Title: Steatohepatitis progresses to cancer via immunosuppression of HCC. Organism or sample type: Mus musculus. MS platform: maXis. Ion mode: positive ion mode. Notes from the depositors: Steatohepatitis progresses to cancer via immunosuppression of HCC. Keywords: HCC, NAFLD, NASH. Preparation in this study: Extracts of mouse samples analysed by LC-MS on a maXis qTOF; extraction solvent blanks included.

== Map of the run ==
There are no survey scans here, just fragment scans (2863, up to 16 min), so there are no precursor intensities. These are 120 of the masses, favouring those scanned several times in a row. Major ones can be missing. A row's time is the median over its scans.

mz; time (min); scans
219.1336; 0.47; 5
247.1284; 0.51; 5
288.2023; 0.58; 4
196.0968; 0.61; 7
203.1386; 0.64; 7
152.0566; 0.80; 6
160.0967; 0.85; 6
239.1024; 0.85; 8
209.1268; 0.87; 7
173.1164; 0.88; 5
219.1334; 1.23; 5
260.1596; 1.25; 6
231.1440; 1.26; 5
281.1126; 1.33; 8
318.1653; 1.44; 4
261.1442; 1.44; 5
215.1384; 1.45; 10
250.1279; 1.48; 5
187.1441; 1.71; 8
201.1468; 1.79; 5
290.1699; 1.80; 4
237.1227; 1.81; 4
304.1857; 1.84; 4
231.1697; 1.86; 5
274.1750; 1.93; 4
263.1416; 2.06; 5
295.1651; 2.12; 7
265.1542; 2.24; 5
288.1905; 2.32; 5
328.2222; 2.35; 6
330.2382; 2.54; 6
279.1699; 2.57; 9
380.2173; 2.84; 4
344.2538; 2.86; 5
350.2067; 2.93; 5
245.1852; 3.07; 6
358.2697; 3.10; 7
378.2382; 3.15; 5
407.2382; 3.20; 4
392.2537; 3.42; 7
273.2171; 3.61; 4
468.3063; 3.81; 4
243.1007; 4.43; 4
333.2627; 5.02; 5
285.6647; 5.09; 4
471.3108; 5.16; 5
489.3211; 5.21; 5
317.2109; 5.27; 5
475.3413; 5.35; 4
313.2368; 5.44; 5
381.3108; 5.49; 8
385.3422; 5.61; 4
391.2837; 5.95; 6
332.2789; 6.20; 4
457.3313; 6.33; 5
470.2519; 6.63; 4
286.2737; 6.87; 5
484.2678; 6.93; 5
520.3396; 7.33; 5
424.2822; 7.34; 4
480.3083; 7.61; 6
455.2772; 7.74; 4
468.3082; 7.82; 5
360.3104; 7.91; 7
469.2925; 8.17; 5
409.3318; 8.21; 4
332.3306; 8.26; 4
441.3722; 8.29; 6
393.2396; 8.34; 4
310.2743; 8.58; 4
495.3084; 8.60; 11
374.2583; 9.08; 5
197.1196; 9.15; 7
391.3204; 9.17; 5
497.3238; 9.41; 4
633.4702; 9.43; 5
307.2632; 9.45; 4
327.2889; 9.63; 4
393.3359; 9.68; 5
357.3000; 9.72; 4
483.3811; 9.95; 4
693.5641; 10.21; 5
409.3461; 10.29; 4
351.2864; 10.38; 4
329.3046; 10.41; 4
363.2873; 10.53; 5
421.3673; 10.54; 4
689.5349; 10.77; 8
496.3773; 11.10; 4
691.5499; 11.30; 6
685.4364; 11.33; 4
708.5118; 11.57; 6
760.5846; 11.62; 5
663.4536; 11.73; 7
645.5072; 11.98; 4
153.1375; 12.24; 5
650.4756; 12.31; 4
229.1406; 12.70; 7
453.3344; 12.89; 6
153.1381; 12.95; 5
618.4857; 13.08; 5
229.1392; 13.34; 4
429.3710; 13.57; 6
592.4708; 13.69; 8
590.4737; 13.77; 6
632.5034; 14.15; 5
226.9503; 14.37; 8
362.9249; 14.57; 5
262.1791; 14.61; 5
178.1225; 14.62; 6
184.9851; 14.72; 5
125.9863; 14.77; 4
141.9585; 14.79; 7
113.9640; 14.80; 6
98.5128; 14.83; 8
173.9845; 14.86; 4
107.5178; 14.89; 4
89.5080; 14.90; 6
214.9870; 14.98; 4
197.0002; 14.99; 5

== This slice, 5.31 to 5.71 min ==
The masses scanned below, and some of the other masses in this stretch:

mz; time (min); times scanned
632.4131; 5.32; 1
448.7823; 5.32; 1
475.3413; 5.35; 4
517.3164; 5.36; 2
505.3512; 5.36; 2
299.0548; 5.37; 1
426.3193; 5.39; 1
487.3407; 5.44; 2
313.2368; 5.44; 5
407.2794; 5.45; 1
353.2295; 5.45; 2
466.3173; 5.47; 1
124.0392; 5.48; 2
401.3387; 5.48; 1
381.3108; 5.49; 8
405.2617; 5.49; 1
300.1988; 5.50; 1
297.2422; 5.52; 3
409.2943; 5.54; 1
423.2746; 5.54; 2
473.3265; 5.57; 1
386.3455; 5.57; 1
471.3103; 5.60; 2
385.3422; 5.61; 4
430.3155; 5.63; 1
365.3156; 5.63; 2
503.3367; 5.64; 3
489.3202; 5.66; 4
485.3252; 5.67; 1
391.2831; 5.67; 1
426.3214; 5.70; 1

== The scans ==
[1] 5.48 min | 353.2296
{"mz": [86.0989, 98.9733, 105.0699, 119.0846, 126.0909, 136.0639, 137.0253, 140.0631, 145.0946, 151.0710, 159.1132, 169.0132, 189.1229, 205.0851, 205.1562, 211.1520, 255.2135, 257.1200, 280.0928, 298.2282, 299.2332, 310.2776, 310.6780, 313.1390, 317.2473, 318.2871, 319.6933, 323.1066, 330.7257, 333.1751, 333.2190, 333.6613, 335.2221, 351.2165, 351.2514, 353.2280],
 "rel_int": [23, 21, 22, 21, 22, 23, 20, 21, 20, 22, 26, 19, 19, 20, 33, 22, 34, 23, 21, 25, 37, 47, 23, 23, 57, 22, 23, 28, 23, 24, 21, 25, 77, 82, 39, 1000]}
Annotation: Low-mass fragments fit 119.0846 C9H11+, 105.0699 C8H9+.

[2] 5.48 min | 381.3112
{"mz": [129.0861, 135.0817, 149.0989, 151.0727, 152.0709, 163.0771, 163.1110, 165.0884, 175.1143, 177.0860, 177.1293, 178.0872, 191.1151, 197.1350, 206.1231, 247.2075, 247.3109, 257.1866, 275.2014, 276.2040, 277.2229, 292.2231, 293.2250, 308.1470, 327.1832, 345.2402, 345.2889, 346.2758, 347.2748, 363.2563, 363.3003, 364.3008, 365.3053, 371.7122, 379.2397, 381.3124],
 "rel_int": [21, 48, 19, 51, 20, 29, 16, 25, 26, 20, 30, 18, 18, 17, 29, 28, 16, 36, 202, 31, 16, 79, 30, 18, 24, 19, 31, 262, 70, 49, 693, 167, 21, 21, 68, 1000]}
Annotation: Tentative composition C22H41N2O3+. A better scan would help confirm this.

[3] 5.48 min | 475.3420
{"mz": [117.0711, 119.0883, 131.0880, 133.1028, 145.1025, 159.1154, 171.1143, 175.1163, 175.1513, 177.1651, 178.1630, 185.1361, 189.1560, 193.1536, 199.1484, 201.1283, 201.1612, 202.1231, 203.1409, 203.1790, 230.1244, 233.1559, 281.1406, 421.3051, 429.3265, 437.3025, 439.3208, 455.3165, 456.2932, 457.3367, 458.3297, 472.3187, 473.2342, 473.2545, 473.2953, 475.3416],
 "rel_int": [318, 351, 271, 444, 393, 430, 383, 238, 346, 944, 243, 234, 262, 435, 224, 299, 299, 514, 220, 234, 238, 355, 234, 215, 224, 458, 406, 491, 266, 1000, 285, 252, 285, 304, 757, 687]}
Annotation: Tentative composition C29H47O5+.

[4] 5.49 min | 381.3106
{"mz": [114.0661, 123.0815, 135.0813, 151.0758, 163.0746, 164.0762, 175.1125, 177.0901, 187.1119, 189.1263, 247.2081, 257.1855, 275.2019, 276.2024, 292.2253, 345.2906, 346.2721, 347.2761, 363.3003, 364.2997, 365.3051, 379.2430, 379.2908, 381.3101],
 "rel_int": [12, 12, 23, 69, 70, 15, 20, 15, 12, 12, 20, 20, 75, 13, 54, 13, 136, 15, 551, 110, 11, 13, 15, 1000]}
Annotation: Tentative composition C22H41N2O3+. (p = 0.82).
Assigned peaks: 151.0758 C9H11O2+; 163.0746 C10H11O2+; 292.2253 C18H30NO2+; 346.2721 C22H36NO2+; 363.3003 C22H39N2O2+; 381.3101 precursor

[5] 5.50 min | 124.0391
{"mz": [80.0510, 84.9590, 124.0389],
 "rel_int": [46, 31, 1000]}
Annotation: Composition C6H6NO2+; not identified further. A better scan would help confirm this.

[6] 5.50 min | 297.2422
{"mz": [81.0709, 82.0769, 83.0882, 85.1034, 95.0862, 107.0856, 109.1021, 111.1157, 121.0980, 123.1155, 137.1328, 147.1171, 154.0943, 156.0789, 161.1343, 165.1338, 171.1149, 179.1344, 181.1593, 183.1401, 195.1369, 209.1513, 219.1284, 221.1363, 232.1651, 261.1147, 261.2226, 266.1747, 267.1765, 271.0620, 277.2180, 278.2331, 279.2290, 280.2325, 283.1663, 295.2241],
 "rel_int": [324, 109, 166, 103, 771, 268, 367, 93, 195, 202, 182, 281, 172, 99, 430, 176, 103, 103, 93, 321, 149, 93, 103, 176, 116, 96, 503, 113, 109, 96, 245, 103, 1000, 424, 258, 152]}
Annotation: Composition C18H33O3+; not identified further.

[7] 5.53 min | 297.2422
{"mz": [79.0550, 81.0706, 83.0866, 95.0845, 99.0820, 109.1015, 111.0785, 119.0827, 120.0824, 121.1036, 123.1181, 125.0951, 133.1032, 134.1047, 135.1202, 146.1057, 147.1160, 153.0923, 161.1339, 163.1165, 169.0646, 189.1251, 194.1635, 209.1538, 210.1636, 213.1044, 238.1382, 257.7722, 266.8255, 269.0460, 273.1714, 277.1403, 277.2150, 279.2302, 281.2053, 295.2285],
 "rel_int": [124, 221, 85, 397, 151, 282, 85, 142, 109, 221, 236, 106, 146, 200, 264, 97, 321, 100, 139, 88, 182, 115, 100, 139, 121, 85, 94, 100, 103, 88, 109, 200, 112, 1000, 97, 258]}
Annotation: Low-mass fragments fit 109.1015 C8H13+.

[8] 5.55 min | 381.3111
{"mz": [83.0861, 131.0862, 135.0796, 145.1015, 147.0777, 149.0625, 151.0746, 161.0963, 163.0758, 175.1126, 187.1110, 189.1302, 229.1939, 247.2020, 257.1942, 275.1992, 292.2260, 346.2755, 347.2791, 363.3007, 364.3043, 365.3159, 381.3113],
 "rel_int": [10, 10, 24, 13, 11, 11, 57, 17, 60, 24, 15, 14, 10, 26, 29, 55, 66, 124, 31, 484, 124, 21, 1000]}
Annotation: Tentative composition C22H41N2O3+. (p = 0.82).
Assigned peaks: 135.0796 C9H11O+; 151.0746 C9H11O2+; 163.0758 C10H11O2+; 247.2020 C12H27N2O3+; 292.2260 C18H30NO2+; 363.3007 C22H39N2O2+; 381.3113 precursor

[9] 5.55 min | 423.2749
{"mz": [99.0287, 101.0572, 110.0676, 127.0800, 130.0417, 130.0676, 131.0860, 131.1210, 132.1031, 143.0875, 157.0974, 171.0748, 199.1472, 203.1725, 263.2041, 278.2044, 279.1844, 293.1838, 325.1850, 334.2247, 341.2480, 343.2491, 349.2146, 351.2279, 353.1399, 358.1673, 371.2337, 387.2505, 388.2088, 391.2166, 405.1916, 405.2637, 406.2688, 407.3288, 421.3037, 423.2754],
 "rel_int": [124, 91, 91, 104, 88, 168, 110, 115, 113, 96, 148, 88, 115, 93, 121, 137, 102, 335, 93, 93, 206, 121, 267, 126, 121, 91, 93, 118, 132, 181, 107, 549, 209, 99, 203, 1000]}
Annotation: Tentative composition C24H39O6+. A better scan would help confirm this.

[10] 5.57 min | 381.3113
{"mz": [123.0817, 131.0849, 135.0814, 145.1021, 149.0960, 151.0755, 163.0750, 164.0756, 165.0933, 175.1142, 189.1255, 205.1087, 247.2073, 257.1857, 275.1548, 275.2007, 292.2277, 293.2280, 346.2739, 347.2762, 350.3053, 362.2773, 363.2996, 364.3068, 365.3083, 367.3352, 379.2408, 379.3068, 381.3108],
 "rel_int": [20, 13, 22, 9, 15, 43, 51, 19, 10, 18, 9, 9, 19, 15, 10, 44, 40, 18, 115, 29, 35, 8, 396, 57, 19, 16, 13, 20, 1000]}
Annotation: Tentative composition C22H41N2O3+. (p = 0.82).
Assigned peaks: 151.0755 C9H11O2+; 163.0750 C10H11O2+; 292.2277 C18H30NO2+; 346.2739 C22H36NO2+; 363.2996 C22H39N2O2+; 364.3068 C22H40N2O2+•

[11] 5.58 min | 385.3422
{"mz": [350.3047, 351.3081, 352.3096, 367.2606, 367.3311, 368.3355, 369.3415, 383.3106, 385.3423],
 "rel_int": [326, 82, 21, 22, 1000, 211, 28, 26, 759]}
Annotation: Ion C22H45N2O3+, likely [M+H]+ of C22H44N2O3; structure open. (p = 0.74).
Assigned peaks: 350.3047 C22H40NO2+; 367.3311 C22H43N2O2+; 385.3423 precursor

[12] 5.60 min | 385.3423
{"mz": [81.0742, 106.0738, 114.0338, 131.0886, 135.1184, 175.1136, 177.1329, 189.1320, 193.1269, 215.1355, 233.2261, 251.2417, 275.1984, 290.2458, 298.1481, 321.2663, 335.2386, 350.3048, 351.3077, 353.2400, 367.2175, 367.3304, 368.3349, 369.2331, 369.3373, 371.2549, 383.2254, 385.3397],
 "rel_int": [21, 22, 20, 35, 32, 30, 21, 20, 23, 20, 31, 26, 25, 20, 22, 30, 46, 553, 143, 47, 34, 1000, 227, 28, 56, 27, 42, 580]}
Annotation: Ion C22H45N2O3+, likely [M+H]+ of C22H44N2O3; structure open. (p = 0.72).
Assigned peaks: 350.3048 C22H40NO2+; 367.3304 C22H43N2O2+; 385.3397 precursor

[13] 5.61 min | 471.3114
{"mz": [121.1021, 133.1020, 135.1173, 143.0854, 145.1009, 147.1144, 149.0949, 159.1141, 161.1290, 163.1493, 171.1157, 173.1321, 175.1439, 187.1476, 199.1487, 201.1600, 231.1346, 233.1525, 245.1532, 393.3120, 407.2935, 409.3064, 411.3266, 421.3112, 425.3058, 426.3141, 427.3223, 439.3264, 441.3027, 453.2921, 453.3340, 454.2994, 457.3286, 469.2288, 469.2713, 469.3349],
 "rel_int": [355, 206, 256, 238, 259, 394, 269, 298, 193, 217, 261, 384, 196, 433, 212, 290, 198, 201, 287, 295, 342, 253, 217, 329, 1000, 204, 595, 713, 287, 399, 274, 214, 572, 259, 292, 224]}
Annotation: Mass differences fit CO2 to 427.3223, CH2O2 to 425.3058. Low-mass fragments fit 173.1321 C13H17+, 171.1157 C13H15+, 145.1009 C11H13+, 143.0854 C11H11+, 135.1173 C10H15+.

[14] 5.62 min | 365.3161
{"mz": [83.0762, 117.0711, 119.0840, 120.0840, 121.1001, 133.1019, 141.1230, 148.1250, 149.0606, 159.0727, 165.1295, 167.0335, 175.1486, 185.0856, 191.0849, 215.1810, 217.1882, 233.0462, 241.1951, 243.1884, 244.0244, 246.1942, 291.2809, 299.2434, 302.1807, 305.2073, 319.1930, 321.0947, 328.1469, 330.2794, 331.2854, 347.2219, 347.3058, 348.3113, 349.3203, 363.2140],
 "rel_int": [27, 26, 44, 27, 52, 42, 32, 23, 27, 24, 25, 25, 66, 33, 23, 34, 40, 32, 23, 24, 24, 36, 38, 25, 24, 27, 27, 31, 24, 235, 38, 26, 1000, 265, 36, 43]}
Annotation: Composition C22H41N2O2+; not identified further. A better scan would help confirm this. (p = 0.93).
Assigned peaks: 121.1001 C9H13+; 175.1486 C13H19+; 330.2794 C22H36NO+; 347.3058 C22H39N2O+

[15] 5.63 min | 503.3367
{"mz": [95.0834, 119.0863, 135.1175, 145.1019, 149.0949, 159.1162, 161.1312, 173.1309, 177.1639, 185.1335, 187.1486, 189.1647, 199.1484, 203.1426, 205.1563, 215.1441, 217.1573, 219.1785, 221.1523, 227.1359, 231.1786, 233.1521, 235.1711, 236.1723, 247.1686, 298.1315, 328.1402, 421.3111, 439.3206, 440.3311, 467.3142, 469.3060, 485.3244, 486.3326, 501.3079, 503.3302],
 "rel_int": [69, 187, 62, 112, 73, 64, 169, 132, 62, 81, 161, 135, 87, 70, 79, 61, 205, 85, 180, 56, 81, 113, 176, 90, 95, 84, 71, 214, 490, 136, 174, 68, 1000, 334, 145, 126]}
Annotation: Ion C30H47O6+, likely [M+H]+ of C30H46O6; structure open. (p = 0.83).
Assigned peaks: 119.0863 C9H11+; 135.1175 C10H15+; 145.1019 C11H13+; 149.0949 C10H13O+; 159.1162 C12H15+; 161.1312 C12H17+; 177.1639 C13H21+; 187.1486 C14H19+; 199.1484 C15H19+; 203.1426 C14H19O+; 217.1573 C15H21O+; 221.1523 C14H21O2+; 233.1521 C15H21O2+; 247.1686 C16H23O2+; 421.3111 C29H41O2+; 439.3206 C29H43O3+; 467.3142 C30H43O4+; 485.3244 C30H45O5+; 486.3326 C30H46O5+•; 503.3302 precursor

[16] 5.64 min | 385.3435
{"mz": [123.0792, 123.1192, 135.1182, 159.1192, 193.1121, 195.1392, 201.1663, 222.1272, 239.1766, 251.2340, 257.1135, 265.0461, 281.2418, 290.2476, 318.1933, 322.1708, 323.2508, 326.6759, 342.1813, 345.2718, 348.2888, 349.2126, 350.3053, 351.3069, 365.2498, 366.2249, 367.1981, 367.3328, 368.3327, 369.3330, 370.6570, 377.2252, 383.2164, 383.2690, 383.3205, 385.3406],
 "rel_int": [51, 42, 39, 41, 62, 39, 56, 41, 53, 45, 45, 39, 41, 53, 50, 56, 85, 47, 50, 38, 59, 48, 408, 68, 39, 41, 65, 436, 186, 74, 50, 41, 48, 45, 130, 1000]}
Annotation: Tentative composition C22H45N2O3+. A better scan would help confirm this.

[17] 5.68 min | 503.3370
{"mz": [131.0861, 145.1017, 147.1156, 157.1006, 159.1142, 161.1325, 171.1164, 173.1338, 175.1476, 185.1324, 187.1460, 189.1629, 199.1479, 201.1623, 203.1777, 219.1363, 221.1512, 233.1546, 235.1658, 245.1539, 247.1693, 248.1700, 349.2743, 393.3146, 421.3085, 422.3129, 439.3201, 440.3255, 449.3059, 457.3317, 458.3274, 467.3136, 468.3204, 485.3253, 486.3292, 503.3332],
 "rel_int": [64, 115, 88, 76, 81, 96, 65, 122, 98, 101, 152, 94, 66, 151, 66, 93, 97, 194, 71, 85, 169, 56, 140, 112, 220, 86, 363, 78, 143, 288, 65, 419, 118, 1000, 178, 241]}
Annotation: Ion C30H47O6+, likely [M+H]+ of C30H46O6; structure open. (p = 0.88). Class: Prenol lipids.
Assigned peaks: 131.0861 C10H11+; 145.1017 C11H13+; 147.1156 C11H15+; 157.1006 C12H13+; 161.1325 C12H17+; 171.1164 C13H15+; 175.1476 C13H19+; 185.1324 C14H17+; 189.1629 C14H21+; 199.1479 C15H19+; 245.1539 C16H21O2+; 247.1693 C16H23O2+; 349.2743 C22H37O3+; 393.3146 C28H41O+; 421.3085 C29H41O2+; 439.3201 C29H43O3+; 449.3059 C30H41O3+; 457.3317 C29H45O4+; 467.3136 C30H43O4+; 468.3204 C30H44O4+•; 485.3253 C30H45O5+; 503.3332 precursor

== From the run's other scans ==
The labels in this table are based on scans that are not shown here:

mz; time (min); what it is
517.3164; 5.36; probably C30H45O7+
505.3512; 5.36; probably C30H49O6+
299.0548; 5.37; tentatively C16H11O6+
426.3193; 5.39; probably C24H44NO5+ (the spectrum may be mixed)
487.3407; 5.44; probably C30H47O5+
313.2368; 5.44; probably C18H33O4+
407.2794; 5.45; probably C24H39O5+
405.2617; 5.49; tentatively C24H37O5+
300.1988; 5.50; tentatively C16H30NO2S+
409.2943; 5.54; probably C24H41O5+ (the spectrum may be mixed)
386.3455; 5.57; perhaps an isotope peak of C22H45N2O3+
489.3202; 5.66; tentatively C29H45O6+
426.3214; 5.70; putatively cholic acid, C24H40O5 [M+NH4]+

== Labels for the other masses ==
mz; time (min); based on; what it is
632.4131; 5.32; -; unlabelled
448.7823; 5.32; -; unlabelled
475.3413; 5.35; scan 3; tentatively C29H47O5+
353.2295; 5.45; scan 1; unlabelled
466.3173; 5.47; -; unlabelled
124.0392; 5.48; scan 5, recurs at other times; probably C6H6NO2+ (perhaps background, or a peak's tail)
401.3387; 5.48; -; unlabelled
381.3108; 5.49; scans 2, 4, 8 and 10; tentatively C22H41N2O3+
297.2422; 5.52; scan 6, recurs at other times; probably C18H33O3+ (perhaps background, or a peak's tail)
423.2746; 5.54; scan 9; tentatively C24H39O6+
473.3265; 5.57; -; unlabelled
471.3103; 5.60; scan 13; unlabelled
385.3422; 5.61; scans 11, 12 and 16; probably C22H44N2O3 [M+H]+
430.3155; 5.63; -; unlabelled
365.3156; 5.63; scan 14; probably C22H41N2O2+
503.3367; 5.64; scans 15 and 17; probably C30H46O6 [M+H]+
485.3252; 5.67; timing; probably [M+H-H2O]+ of the molecule that gives 503.3367 (C30H46O6)
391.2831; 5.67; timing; probably [M+H-H2O]+ of the molecule that gives 426.3214 (putatively cholic acid)

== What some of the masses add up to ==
- At 5.64 min, 2 masses probably come from one molecule, C30H46O6: 503.3367 [M+H]+ and 485.3252 [M+H-H2O]+.
- At 5.70 min, 2 masses probably come from one molecule, putatively cholic acid (C24H40O5): 426.3214 [M+NH4]+ and 391.2831 [M+H-H2O]+.